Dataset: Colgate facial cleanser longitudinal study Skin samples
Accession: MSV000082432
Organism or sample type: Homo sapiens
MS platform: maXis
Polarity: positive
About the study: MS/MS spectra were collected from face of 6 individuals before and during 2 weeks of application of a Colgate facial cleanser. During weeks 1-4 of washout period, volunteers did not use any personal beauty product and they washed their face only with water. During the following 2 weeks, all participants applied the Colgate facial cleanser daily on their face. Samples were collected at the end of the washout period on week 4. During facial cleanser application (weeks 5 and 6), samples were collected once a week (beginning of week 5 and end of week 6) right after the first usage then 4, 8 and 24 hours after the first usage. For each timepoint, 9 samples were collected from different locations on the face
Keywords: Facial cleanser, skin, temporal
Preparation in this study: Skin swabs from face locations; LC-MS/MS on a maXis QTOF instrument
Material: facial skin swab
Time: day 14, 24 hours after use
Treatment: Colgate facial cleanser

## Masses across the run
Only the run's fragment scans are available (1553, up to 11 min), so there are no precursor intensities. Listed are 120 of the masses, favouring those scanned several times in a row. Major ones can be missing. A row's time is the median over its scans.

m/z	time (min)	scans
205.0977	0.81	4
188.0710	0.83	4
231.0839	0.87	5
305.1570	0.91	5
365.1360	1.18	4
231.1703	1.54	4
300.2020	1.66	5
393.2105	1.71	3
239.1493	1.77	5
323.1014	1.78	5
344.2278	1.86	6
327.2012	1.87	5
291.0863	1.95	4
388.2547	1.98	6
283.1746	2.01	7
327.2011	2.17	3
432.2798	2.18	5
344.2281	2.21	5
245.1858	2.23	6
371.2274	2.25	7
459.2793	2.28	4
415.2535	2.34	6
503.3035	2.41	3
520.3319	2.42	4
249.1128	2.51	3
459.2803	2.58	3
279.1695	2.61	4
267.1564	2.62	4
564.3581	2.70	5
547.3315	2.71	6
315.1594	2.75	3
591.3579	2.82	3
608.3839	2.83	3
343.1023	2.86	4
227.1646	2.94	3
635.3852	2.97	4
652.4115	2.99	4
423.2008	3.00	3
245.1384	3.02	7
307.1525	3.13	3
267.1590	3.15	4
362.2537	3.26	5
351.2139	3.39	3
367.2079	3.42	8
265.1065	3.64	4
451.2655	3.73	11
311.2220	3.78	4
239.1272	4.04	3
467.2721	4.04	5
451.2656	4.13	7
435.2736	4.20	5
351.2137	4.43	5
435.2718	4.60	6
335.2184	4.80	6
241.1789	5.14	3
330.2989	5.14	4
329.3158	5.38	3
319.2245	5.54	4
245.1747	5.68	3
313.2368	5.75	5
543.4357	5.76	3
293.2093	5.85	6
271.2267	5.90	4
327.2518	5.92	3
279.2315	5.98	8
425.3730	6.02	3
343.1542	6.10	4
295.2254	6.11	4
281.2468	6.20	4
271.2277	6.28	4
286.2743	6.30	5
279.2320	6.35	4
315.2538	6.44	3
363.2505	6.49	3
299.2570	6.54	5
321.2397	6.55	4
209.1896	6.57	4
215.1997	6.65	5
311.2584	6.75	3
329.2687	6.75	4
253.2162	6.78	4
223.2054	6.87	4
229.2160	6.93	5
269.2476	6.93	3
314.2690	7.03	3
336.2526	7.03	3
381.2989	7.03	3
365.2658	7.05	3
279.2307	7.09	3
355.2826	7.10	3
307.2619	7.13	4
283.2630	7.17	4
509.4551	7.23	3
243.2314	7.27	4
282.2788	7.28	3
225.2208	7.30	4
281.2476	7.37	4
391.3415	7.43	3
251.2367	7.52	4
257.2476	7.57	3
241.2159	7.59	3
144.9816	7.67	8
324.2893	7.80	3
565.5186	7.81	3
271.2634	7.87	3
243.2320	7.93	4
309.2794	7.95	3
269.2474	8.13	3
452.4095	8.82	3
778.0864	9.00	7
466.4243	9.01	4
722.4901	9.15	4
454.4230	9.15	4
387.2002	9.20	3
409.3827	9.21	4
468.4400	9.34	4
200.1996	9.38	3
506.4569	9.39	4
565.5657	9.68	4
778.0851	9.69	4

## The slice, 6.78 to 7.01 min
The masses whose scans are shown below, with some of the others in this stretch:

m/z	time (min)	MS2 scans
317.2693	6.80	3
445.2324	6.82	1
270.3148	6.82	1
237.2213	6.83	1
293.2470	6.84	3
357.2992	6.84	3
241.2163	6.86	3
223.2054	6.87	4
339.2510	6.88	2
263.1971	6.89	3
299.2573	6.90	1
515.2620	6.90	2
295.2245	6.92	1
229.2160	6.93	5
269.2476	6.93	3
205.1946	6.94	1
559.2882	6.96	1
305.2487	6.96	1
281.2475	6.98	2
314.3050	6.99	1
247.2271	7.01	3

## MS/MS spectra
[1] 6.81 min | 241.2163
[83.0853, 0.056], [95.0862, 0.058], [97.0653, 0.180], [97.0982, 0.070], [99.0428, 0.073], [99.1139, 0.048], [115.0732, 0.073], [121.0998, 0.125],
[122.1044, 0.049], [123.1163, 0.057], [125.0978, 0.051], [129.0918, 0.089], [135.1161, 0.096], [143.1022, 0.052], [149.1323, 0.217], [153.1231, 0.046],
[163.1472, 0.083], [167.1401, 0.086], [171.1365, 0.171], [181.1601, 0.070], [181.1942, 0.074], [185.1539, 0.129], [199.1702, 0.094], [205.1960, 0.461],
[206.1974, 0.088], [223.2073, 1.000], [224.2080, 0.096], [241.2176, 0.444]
C15H29O2+; most likely C15H28O2 as [M+H]+. No structure assigned.

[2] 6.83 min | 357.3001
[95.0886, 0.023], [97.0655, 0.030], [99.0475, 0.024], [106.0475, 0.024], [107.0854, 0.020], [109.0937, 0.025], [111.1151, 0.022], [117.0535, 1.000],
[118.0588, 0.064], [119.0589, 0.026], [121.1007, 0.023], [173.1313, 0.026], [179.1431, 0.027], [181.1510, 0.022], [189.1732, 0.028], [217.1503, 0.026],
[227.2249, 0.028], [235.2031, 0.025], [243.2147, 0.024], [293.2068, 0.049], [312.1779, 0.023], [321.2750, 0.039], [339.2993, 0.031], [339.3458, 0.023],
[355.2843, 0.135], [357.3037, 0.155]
Tentative composition C21H41O4+. Estimated probability 0.84.
Peak formulas, by exact mass:
  m/z 117.0535 C5H9O3+

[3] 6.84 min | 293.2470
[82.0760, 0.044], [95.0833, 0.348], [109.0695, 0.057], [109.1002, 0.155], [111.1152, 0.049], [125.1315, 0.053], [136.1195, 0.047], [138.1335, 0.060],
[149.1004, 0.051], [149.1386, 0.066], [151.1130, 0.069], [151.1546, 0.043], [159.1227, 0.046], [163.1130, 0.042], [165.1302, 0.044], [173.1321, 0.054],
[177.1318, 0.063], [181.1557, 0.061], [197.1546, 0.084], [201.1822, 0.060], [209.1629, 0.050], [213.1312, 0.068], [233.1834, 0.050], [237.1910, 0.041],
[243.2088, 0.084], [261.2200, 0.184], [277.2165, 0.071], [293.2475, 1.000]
Ion formula C19H33O2+; adduct and structure open.

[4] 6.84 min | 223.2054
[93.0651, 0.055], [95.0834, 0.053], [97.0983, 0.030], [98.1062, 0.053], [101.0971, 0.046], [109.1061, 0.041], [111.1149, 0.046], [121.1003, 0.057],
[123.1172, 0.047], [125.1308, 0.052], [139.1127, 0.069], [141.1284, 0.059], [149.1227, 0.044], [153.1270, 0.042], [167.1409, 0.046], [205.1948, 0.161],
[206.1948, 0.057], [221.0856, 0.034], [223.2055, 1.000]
Appears at about the same time as scan 1, and the two masses fit one molecule, C15H28O2, as [M+H]+ there and [M+H-H2O]+ here. That would make the ion C15H27O+.

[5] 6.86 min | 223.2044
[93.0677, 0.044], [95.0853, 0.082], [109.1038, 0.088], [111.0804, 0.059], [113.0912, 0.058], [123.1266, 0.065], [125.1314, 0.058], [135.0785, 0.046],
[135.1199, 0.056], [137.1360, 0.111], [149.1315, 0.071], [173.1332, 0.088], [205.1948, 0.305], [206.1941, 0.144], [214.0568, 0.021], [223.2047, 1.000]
Comes out with scan 1, and the two masses fit one molecule, C15H28O2, as [M+H]+ there and [M+H-H2O]+ here. The ion is then C15H27O+.

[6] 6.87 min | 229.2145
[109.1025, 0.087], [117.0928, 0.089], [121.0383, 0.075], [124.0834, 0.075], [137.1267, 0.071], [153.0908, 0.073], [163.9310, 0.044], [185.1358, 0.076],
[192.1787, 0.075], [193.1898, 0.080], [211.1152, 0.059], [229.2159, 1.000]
Ion formula C14H29O2+; adduct and structure open. This scan alone may not settle the call.

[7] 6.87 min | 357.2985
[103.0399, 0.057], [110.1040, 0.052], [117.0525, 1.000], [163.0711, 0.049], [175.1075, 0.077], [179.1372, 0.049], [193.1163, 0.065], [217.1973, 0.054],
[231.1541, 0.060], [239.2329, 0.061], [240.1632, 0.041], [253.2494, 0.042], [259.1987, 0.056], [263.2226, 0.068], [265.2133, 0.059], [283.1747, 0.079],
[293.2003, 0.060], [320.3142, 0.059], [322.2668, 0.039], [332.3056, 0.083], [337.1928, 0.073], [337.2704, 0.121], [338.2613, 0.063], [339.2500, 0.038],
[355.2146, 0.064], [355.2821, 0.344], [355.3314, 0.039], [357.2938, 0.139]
Tentative composition C21H41O4+. Some main peaks are unassigned, so the spectrum may be mixed.

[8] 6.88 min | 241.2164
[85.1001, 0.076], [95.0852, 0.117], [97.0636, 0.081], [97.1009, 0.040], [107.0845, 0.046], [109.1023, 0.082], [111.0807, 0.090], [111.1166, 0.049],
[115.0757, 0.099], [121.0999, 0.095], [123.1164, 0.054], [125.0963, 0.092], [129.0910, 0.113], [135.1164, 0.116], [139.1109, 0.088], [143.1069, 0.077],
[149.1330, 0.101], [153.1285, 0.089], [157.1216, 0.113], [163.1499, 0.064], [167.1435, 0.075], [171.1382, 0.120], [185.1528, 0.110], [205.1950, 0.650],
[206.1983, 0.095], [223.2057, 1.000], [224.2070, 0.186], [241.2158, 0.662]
C15H29O2+; most likely C15H28O2 as [M+H]+. No structure assigned. Estimated probability 0.94.
Peak formulas, by exact mass:
  m/z 85.1001 C6H13+
  m/z 95.0852 C7H11+
  m/z 97.0636 C6H9O+
  m/z 97.1009 C7H13+
  m/z 107.0845 C8H11+
  m/z 109.1023 C8H13+
  m/z 111.0807 C7H11O+
  m/z 111.1166 C8H15+
  m/z 115.0757 C6H11O2+
  m/z 121.0999 C9H13+
  m/z 123.1164 C9H15+
  m/z 125.0963 C8H13O+
  m/z 129.0910 C7H13O2+
  m/z 139.1109 C9H15O+
  m/z 143.1069 C8H15O2+
  m/z 157.1216 C9H17O2+
  m/z 167.1435 C11H19O+
  m/z 171.1382 C10H19O2+
  m/z 185.1528 C11H21O2+
  m/z 205.1950 C15H25+
  m/z 223.2057 C15H27O+
  m/z 241.2158 C15H29O2+ (precursor)

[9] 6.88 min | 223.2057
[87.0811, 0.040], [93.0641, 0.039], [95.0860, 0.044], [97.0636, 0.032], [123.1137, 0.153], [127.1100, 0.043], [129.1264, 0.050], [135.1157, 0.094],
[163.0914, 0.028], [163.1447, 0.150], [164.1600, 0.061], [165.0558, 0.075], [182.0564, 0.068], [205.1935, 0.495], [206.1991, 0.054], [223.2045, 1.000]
Comes out with scan 1, and together they fit one molecule, C15H28O2, as [M+H]+ there and [M+H-H2O]+ here. That would make the ion C15H27O+.
Structure candidates for C15H26O [M+H]+, most likely first:
  Guaiol(-), CC1CCC(C(C)(C)O)CC2=C1CCC2C 22%
  CC1=CCC2(C)CCC(O)C(C)(C)C2CC1 4%
  Pogostol, C=C(C)C1CCC(C)(O)C2CCC(C)C2C1 4%
  not listed 70%
Peak formulas, by exact mass:
  m/z 87.0811 C5H11O+
  m/z 95.0860 C7H11+
  m/z 97.0636 C6H9O+
  m/z 129.1264 C8H17O+
  m/z 135.1157 C10H15+
  m/z 205.1935 C15H25+
  m/z 223.2045 C15H27O+ (precursor)

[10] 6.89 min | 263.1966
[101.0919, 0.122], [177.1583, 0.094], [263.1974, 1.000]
Elutes with scan 1, and together they fit one molecule, C15H28O2, as [M+H]+ there and [M+Na]+ here. The ion is then C15H28NaO2+.

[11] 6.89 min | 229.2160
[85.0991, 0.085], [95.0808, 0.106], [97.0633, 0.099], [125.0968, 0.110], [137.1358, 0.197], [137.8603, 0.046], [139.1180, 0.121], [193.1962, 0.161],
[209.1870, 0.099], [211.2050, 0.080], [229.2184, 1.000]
Losses from the precursor: H2O to 211.2050, 2 H2O to 193.1962.

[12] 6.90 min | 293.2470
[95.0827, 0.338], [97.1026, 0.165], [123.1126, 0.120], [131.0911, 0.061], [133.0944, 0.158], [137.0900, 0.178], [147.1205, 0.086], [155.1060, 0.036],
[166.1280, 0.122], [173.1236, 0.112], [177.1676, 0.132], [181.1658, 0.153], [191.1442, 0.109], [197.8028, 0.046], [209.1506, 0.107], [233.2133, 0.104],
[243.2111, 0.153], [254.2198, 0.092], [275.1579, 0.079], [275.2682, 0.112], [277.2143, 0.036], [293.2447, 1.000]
Ion formula C19H33O2+; adduct and structure open. This scan alone may not settle the call.

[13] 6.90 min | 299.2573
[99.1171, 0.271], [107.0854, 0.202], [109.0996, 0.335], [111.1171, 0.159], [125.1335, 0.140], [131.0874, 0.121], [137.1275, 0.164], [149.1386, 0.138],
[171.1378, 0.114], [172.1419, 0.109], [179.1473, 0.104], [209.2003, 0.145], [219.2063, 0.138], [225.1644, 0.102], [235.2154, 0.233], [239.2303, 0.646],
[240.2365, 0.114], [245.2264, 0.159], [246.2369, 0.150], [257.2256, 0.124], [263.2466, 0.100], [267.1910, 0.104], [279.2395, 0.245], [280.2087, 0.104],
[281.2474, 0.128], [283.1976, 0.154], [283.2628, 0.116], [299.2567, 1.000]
Tentative composition C18H35O3+. Some main peaks are unassigned, so the spectrum may be mixed.

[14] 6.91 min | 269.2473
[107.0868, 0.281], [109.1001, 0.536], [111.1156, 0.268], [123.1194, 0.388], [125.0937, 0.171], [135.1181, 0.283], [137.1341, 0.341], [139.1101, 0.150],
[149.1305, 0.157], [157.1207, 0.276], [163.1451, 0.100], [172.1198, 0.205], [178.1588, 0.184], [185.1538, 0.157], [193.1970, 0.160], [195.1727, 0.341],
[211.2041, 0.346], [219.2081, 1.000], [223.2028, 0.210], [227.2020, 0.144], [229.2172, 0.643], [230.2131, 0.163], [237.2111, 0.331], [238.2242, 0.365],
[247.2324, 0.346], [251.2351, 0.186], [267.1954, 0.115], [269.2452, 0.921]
C17H33O2+; most likely C17H32O2 as [M+H]+. No structure assigned.

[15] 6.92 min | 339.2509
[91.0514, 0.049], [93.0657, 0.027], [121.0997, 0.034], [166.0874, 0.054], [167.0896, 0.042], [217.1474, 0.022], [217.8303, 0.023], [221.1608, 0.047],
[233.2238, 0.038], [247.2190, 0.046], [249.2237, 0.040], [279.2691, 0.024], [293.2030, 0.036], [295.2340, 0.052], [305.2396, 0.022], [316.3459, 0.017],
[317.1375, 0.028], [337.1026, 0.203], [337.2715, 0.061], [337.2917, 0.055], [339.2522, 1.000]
Ion formula C20H35O4+; adduct and structure open. This scan alone may not settle the call.

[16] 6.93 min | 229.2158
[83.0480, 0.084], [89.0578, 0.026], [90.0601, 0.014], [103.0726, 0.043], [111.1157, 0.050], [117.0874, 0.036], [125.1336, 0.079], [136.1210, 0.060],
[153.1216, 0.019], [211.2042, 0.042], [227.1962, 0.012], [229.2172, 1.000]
C14H29O2+; most likely C14H28O2 as [M+H]+. No structure assigned. Estimated probability 0.95.
Structure candidates for C14H28O2 [M+H]+, most likely first:
  Ethyl dodecanoate, CCCCCCCCCCCC(=O)OCC 26%
  Dodecyl acetate, CCCCCCCCCCCCOC(C)=O 8%
  Methyl tridecanoate, CCCCCCCCCCCCC(=O)OC 4%
  not listed 62%
Peak formulas, by exact mass:
  m/z 83.0480 C5H7O+
  m/z 111.1157 C8H15+
  m/z 125.1336 C9H17+
  m/z 211.2042 C14H27O+
  m/z 229.2172 C14H29O2+ (precursor)

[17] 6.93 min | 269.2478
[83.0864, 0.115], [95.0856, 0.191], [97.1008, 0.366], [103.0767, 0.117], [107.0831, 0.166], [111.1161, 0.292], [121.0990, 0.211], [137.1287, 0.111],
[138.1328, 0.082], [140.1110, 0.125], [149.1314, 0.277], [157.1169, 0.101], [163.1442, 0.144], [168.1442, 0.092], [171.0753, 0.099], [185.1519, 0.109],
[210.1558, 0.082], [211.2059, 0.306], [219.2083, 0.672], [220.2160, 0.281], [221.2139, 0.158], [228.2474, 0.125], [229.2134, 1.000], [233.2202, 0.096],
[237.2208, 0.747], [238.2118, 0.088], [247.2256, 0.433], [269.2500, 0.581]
Losses from the precursor: CH4O to 237.2208. Low-mass fragments fit 111.1161 C8H15+, 97.1008 C7H13+, 95.0856 C7H11+, 83.0864 C6H11+.

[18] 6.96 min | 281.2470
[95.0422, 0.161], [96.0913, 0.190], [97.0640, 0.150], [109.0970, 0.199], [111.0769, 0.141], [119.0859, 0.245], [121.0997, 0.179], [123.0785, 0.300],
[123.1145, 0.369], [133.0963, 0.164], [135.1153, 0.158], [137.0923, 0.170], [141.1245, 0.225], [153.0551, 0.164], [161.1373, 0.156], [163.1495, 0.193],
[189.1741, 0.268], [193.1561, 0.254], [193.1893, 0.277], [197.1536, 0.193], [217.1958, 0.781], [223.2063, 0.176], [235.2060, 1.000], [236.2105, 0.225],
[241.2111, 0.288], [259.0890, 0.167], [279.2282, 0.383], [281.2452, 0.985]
Ion formula C18H33O2+; adduct and structure open.

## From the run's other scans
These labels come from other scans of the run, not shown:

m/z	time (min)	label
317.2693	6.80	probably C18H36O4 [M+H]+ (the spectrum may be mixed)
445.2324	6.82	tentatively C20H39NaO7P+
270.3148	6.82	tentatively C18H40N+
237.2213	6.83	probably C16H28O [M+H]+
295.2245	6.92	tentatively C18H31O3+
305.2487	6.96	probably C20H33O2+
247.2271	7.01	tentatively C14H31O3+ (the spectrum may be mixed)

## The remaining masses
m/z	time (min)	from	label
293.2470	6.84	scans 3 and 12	probably C19H33O2+
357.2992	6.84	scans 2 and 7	tentatively C21H41O4+
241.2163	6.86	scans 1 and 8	probably C15H28O2 [M+H]+
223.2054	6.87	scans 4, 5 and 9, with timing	probably [M+H-H2O]+ of the molecule that gives 241.2163 (C15H28O2)
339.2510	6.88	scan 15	probably C20H35O4+
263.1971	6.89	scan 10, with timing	probably [M+Na]+ of the molecule that gives 241.2163 (C15H28O2)
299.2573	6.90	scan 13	tentatively C18H35O3+ (the spectrum may be mixed)
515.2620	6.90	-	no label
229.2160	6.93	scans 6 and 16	probably C14H28O2 [M+H]+
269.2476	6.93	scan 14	probably C17H32O2 [M+H]+
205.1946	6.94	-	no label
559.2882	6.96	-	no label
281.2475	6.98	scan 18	probably C18H33O2+
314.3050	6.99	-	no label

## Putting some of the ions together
- At 6.86 min, 3 masses probably come from one molecule, C15H28O2: 241.2163 [M+H]+, 263.1971 [M+Na]+ and 223.2054 [M+H-H2O]+.